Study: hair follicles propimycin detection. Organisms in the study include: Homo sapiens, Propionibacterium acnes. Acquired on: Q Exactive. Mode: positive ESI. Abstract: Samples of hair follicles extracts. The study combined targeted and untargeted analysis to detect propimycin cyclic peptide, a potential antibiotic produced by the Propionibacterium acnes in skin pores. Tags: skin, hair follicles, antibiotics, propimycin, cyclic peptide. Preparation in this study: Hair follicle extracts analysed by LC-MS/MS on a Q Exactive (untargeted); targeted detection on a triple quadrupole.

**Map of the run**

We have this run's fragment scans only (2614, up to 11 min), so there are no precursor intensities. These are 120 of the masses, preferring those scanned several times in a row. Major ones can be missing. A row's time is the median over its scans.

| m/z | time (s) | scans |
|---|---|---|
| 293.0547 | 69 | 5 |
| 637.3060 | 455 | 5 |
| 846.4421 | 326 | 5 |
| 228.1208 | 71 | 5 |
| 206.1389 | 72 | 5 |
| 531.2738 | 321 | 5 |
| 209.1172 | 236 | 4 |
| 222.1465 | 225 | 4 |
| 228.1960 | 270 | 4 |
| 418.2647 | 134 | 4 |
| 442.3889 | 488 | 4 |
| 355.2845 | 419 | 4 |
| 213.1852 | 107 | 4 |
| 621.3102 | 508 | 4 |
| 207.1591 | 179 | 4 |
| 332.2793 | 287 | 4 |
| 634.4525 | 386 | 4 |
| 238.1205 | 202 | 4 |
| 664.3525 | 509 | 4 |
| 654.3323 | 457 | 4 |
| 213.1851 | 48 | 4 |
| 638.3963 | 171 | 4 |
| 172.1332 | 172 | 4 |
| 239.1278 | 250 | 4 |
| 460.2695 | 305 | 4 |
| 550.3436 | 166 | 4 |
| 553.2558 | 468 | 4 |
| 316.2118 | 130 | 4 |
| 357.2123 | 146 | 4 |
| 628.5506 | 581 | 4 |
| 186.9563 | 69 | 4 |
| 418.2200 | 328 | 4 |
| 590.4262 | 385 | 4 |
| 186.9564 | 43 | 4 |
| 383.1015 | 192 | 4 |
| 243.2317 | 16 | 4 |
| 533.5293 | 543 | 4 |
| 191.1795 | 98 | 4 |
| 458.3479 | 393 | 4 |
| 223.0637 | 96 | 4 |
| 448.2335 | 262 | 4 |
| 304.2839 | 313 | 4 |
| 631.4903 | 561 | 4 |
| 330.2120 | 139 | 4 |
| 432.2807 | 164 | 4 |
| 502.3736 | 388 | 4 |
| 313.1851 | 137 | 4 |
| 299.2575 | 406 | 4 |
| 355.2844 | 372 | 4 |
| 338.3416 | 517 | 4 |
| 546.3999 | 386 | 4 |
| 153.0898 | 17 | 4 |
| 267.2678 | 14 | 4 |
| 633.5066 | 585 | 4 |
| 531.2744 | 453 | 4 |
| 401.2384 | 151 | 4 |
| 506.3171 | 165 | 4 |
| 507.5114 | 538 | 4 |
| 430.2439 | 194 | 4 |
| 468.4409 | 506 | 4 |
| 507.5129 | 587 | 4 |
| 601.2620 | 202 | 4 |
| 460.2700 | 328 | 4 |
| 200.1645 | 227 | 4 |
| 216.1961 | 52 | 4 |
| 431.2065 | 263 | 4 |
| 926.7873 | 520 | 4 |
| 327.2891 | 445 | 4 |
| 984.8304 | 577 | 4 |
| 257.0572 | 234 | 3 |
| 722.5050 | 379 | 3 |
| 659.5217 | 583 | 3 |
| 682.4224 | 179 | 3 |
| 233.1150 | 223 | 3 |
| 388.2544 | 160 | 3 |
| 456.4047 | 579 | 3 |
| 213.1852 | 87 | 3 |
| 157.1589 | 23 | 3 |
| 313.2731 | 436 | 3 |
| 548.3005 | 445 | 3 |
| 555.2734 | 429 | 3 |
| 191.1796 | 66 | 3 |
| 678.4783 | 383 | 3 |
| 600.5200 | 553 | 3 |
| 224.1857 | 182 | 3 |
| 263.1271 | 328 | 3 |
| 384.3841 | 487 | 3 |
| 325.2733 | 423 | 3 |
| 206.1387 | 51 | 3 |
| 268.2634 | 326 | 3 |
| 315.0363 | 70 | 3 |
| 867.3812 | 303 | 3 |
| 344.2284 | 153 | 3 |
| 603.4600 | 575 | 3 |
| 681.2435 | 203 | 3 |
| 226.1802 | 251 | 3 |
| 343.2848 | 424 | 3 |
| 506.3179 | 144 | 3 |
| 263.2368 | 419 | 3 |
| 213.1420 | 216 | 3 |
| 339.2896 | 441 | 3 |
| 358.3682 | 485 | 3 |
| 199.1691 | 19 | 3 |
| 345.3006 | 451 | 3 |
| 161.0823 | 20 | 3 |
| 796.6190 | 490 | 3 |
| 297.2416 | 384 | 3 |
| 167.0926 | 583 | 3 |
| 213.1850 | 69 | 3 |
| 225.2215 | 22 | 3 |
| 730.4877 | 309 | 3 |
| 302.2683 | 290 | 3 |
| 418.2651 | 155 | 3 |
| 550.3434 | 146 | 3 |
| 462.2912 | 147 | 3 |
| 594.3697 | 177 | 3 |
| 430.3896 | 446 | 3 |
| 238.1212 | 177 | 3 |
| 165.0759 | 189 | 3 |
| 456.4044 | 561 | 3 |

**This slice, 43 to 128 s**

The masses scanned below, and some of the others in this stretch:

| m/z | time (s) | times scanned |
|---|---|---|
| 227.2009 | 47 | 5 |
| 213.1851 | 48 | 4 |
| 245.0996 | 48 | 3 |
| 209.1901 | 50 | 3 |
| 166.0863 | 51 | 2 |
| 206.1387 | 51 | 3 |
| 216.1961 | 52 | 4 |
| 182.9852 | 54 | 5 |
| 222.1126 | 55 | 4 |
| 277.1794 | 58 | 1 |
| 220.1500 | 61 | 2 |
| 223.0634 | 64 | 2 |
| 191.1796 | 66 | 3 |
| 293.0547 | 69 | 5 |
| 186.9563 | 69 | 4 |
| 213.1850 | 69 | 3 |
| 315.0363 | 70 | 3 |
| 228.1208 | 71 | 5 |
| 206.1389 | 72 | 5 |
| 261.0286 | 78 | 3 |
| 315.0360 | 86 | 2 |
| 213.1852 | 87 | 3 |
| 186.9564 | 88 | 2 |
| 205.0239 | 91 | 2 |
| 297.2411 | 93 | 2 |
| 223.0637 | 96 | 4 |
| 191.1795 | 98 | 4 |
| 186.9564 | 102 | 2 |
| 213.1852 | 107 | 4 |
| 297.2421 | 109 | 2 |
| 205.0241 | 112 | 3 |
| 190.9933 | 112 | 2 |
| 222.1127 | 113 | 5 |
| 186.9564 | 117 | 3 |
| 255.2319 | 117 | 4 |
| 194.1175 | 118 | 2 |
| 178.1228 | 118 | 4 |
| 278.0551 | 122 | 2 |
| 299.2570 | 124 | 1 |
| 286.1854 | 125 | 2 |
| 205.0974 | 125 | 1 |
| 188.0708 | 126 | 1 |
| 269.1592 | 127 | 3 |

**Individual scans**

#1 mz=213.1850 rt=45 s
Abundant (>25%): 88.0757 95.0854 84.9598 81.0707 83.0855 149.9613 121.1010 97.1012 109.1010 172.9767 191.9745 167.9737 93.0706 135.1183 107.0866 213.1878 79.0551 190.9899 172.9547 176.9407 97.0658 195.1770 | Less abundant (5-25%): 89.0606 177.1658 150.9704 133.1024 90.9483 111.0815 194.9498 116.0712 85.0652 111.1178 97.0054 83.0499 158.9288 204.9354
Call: Ion C13H25O2+, likely [M+H]+ of C13H24O2; structure open.

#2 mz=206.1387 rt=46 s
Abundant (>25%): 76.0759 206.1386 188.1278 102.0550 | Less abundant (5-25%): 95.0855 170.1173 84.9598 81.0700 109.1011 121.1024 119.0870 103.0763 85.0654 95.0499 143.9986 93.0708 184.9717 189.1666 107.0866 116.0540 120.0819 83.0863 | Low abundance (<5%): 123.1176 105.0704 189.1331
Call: Tentatively Dexpanthenol, CC(C)(CO)C(O)C(=O)NCCCO (C9H19NO4, [M+H]+).
Peak assignments: 76.0759: C3H10NO+; 81.0700: C6H9+; 83.0863: C6H11+; 85.0654: C5H9O+; 93.0708: C7H9+; 95.0499: C6H7O+; 95.0855: C7H11+; 102.0550: C4H8NO2+; 103.0763: C5H11O2+; 109.1011: C8H13+; 170.1173: C9H16NO2+ loss of 2 H2O; 188.1278: C9H18NO3+ loss of H2O; 206.1386: C9H20NO4+ precursor
Structure candidates for C9H19NO4 [M+H]+, most likely first: 0.59 Dexpanthenol, CC(C)(CO)C(O)C(=O)NCCCO; 0.04 2,4-dihydroxy-N-(3-hydroxypropyl)-2,3-dimethylbutanamide, CC(CO)C(C)(O)C(=O)NCCCO; 0.37 other

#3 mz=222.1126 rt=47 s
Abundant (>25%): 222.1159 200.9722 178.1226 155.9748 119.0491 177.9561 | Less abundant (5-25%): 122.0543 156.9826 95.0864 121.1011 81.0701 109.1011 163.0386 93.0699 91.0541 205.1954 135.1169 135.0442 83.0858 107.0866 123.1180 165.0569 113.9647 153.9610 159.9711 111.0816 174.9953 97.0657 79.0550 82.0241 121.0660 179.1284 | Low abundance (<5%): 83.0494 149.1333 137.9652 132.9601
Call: Neutral losses: CO2 to 178.1226, C3H9N to 163.0386, C5H7NO3 to 93.0699. By mass alone: 135.1169 C10H15+, 109.1011 C8H13+, 93.0699 C7H9+, 91.0541 C7H7+, 83.0858 C6H11+, 83.0494 C5H7O+, 81.0701 C6H9+, 79.0550 C6H7+. Often a marker: 91.0541 (benzyl or tropylium); isomers are possible.

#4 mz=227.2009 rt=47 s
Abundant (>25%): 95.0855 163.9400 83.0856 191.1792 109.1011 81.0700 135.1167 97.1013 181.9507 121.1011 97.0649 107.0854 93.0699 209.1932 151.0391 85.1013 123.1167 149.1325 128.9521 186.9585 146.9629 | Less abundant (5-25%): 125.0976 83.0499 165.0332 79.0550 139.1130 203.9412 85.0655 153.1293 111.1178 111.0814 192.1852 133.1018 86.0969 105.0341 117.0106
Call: Neutral losses: 2 H2O to 191.1792. By mass alone: 109.1011 C8H13+, 97.1013 C7H13+, 97.0649 C6H9O+, 95.0855 C7H11+, 85.1013 C6H13+, 85.0655 C5H9O+, 83.0856 C6H11+, 83.0499 C5H7O+, 81.0700 C6H9+.

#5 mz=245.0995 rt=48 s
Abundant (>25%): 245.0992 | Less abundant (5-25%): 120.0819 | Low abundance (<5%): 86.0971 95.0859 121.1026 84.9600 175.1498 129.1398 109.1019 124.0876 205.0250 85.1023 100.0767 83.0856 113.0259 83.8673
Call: By mass alone: 95.0859 C7H11+, 83.0856 C6H11+.

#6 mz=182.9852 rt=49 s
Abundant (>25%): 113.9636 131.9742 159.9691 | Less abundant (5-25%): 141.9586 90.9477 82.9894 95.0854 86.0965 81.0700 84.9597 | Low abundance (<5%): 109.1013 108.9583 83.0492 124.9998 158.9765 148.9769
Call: Likely inorganic or metal-containing ion.

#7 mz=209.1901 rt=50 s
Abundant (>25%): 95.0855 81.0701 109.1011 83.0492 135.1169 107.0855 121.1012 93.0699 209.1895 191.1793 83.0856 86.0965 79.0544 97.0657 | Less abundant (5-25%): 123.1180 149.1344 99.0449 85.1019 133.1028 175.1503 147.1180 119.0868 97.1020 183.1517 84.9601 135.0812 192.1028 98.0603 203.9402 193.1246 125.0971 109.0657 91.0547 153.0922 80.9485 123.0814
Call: Neutral losses: H2O to 191.1793. By mass alone: 135.1169 C10H15+, 109.1011 C8H13+, 107.0855 C8H11+, 97.1020 C7H13+, 97.0657 C6H9O+, 95.0855 C7H11+, 93.0699 C7H9+, 85.1019 C6H13+, 83.0856 C6H11+, 83.0492 C5H7O+, 81.0701 C6H9+, 79.0544 C6H7+.

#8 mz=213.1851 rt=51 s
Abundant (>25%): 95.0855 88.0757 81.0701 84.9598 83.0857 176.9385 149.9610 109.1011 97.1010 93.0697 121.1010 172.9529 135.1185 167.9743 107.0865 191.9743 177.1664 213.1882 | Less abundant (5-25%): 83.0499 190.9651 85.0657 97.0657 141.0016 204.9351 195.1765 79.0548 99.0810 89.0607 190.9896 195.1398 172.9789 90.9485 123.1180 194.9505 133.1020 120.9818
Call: Ion C13H25O2+, likely [M+H]+ of C13H24O2; structure open.

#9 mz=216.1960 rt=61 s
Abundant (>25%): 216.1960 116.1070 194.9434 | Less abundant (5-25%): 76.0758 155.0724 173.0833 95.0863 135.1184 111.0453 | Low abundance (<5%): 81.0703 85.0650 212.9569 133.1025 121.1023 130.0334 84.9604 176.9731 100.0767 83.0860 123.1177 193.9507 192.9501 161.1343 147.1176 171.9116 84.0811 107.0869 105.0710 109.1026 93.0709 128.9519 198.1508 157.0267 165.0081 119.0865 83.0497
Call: Ion C12H26NO2+, likely [M+H]+ of C12H25NO2; structure open.

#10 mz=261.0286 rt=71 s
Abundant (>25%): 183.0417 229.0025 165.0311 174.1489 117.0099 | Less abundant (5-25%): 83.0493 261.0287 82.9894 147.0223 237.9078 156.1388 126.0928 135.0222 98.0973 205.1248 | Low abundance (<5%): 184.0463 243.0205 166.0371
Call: Probably not a sample metabolite as such: calcium adduct ion, CaC8H13O7+.

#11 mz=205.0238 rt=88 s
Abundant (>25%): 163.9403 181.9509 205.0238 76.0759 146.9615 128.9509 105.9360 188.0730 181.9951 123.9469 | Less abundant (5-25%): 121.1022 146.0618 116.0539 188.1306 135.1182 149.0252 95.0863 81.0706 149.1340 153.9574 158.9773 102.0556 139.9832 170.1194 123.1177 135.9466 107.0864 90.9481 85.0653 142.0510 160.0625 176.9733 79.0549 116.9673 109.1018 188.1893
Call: Probably not a sample metabolite as such: iron adduct ion, FeC3H14N2O3Na+.

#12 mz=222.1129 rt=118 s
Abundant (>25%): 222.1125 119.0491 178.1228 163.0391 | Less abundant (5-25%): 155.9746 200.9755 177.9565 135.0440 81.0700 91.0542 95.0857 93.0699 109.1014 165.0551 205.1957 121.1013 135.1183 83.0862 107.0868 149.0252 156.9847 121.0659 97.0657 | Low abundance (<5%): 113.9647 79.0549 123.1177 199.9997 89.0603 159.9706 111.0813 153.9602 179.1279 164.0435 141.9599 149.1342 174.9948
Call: Ion formula C12H16NO3+; adduct and structure open.
Peak assignments: 79.0549: C6H7+; 81.0700: C6H9+; 83.0862: C6H11+; 91.0542: C7H7+; 93.0699: C7H9+; 95.0857: C7H11+; 97.0657: C6H9O+; 109.1014: C8H13+; 111.0813: C7H11O+; 119.0491: C8H7O+; 135.0440: C8H7O2+ loss of C4H9NO; 163.0391: C9H7O3+ loss of C3H9N; 165.0551: C9H9O3+ loss of C3H7N; 178.1228: C11H16NO+ loss of CO2; 222.1125: C12H16NO3+ precursor

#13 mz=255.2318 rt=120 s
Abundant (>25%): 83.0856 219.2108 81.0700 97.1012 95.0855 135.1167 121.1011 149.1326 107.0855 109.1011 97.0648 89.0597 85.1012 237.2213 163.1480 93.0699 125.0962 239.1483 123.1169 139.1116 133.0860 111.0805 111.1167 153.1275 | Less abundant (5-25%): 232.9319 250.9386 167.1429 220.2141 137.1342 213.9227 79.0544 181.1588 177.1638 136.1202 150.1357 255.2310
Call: Ion formula C16H31O2+; adduct and structure open. Class: Fatty Acyls.
Peak assignments: 79.0544: C6H7+; 81.0700: C6H9+; 83.0856: C6H11+; 85.1012: C6H13+; 93.0699: C7H9+; 95.0855: C7H11+; 97.0648: C6H9O+; 97.1012: C7H13+; 107.0855: C8H11+; 109.1011: C8H13+; 111.0805: C7H11O+; 111.1167: C8H15+; 125.0962: C8H13O+; 135.1167: C10H15+; 139.1116: C9H15O+; 153.1275: C10H17O+; 167.1429: C11H19O+ loss of C5H12O; 177.1638: C13H21+; 181.1588: C12H21O+ loss of C4H10O; 219.2108: C16H27+ loss of 2 H2O; 237.2213: C16H29O+ loss of H2O; 255.2310: C16H31O2+ precursor

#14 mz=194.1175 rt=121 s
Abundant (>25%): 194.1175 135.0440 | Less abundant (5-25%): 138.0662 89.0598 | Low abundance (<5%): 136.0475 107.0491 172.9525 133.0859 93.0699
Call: Ion formula C11H16NO2+; adduct and structure open.
Peak assignments: 93.0699: C7H9+; 107.0491: C7H7O+ loss of C4H9NO; 135.0440: C8H7O2+ loss of C3H9N; 194.1175: C11H16NO2+ precursor

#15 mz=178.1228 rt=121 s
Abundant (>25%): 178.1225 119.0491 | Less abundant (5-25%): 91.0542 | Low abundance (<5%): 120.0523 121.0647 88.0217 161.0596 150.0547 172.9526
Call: Ion formula C11H16NO+; adduct and structure open.
Peak assignments: 91.0542: C7H7+ loss of C4H9NO; 119.0491: C8H7O+ loss of C3H9N; 121.0647: C8H9O+ loss of C3H7N; 178.1225: C11H16NO+ precursor

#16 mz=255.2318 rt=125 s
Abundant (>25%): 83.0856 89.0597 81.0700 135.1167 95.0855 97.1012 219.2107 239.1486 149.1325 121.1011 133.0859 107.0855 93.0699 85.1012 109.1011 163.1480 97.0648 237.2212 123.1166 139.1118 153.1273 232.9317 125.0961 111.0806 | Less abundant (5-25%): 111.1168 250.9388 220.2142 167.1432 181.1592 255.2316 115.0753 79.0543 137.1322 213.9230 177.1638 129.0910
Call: Ion formula C16H31O2+; adduct and structure open. Class: Fatty Acyls.
Peak assignments: 79.0543: C6H7+; 81.0700: C6H9+; 83.0856: C6H11+; 85.1012: C6H13+; 93.0699: C7H9+; 95.0855: C7H11+; 97.0648: C6H9O+; 97.1012: C7H13+; 107.0855: C8H11+; 109.1011: C8H13+; 111.0806: C7H11O+; 111.1168: C8H15+; 115.0753: C6H11O2+; 125.0961: C8H13O+; 129.0910: C7H13O2+; 135.1167: C10H15+; 137.1322: C10H17+; 139.1118: C9H15O+; 153.1273: C10H17O+; 167.1432: C11H19O+ loss of C5H12O; 177.1638: C13H21+; 181.1592: C12H21O+ loss of C4H10O; 219.2107: C16H27+ loss of 2 H2O; 237.2212: C16H29O+ loss of H2O; 255.2316: C16H31O2+ precursor

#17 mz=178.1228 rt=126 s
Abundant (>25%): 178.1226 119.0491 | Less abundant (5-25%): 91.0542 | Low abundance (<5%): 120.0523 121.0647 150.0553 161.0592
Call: Ion formula C11H16NO+; adduct and structure open.
Peak assignments: 91.0542: C7H7+ loss of C4H9NO; 119.0491: C8H7O+ loss of C3H9N; 121.0647: C8H9O+ loss of C3H7N; 178.1226: C11H16NO+ precursor

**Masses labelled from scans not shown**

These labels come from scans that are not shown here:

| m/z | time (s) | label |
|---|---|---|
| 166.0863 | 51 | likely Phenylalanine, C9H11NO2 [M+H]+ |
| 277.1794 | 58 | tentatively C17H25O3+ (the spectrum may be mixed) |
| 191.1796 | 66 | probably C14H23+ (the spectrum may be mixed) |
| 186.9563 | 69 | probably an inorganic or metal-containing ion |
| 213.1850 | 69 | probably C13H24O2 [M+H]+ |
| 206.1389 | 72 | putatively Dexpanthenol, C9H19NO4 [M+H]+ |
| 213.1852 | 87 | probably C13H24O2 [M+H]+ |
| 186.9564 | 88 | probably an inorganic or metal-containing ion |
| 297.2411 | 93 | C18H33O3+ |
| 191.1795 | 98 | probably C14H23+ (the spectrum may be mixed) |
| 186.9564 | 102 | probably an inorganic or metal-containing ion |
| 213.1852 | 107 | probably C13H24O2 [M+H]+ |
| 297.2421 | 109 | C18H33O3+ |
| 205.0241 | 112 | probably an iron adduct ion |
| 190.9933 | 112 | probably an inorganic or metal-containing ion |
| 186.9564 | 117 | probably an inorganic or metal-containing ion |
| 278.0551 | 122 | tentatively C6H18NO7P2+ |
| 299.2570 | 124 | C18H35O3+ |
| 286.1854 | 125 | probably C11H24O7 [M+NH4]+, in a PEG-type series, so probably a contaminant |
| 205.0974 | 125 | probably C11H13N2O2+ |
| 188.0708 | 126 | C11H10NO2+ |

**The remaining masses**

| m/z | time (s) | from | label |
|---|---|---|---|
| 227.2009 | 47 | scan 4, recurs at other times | unknown (perhaps background, or a peak's tail) |
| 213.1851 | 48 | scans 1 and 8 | probably C13H24O2 [M+H]+ |
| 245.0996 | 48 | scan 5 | unknown |
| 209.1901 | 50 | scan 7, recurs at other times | unknown (perhaps background, or a peak's tail) |
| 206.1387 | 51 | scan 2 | tentatively Dexpanthenol, C9H19NO4 [M+H]+ |
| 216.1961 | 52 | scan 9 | probably C12H25NO2 [M+H]+ |
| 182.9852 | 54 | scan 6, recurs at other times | probably an inorganic or metal-containing ion (perhaps background, or a peak's tail) |
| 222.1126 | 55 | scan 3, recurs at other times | unknown (perhaps background, or a peak's tail) |
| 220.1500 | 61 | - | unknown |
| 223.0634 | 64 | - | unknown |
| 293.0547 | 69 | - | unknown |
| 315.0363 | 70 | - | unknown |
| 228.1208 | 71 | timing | probably [M+Na]+ of the molecule that gives 206.1389 (putatively Dexpanthenol) |
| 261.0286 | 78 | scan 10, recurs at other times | probably a calcium adduct ion (perhaps background, or a peak's tail) |
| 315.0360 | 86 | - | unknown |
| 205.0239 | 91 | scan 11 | probably an iron adduct ion |
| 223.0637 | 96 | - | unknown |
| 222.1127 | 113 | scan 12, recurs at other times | C12H16NO3+ (perhaps background, or a peak's tail) |
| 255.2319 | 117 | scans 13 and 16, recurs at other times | C16H31O2+ (perhaps background, or a peak's tail) |
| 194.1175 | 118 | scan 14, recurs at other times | C11H16NO2+ (perhaps background, or a peak's tail) |
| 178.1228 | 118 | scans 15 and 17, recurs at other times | C11H16NO+ (perhaps background, or a peak's tail) |
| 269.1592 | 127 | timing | probably [M+H]+ of the molecule that gives 286.1854 (C11H24O7), in a PEG-type series, so probably a contaminant |

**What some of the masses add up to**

- At 72 s, 2 masses probably come from one molecule, putatively Dexpanthenol (C9H19NO4): 206.1389 [M+H]+ and 228.1208 [M+Na]+.
- At 125 s, 2 masses probably come from one molecule, C11H24O7, in a PEG-type series, so probably a contaminant: 286.1854 [M+NH4]+ and 269.1592 [M+H]+.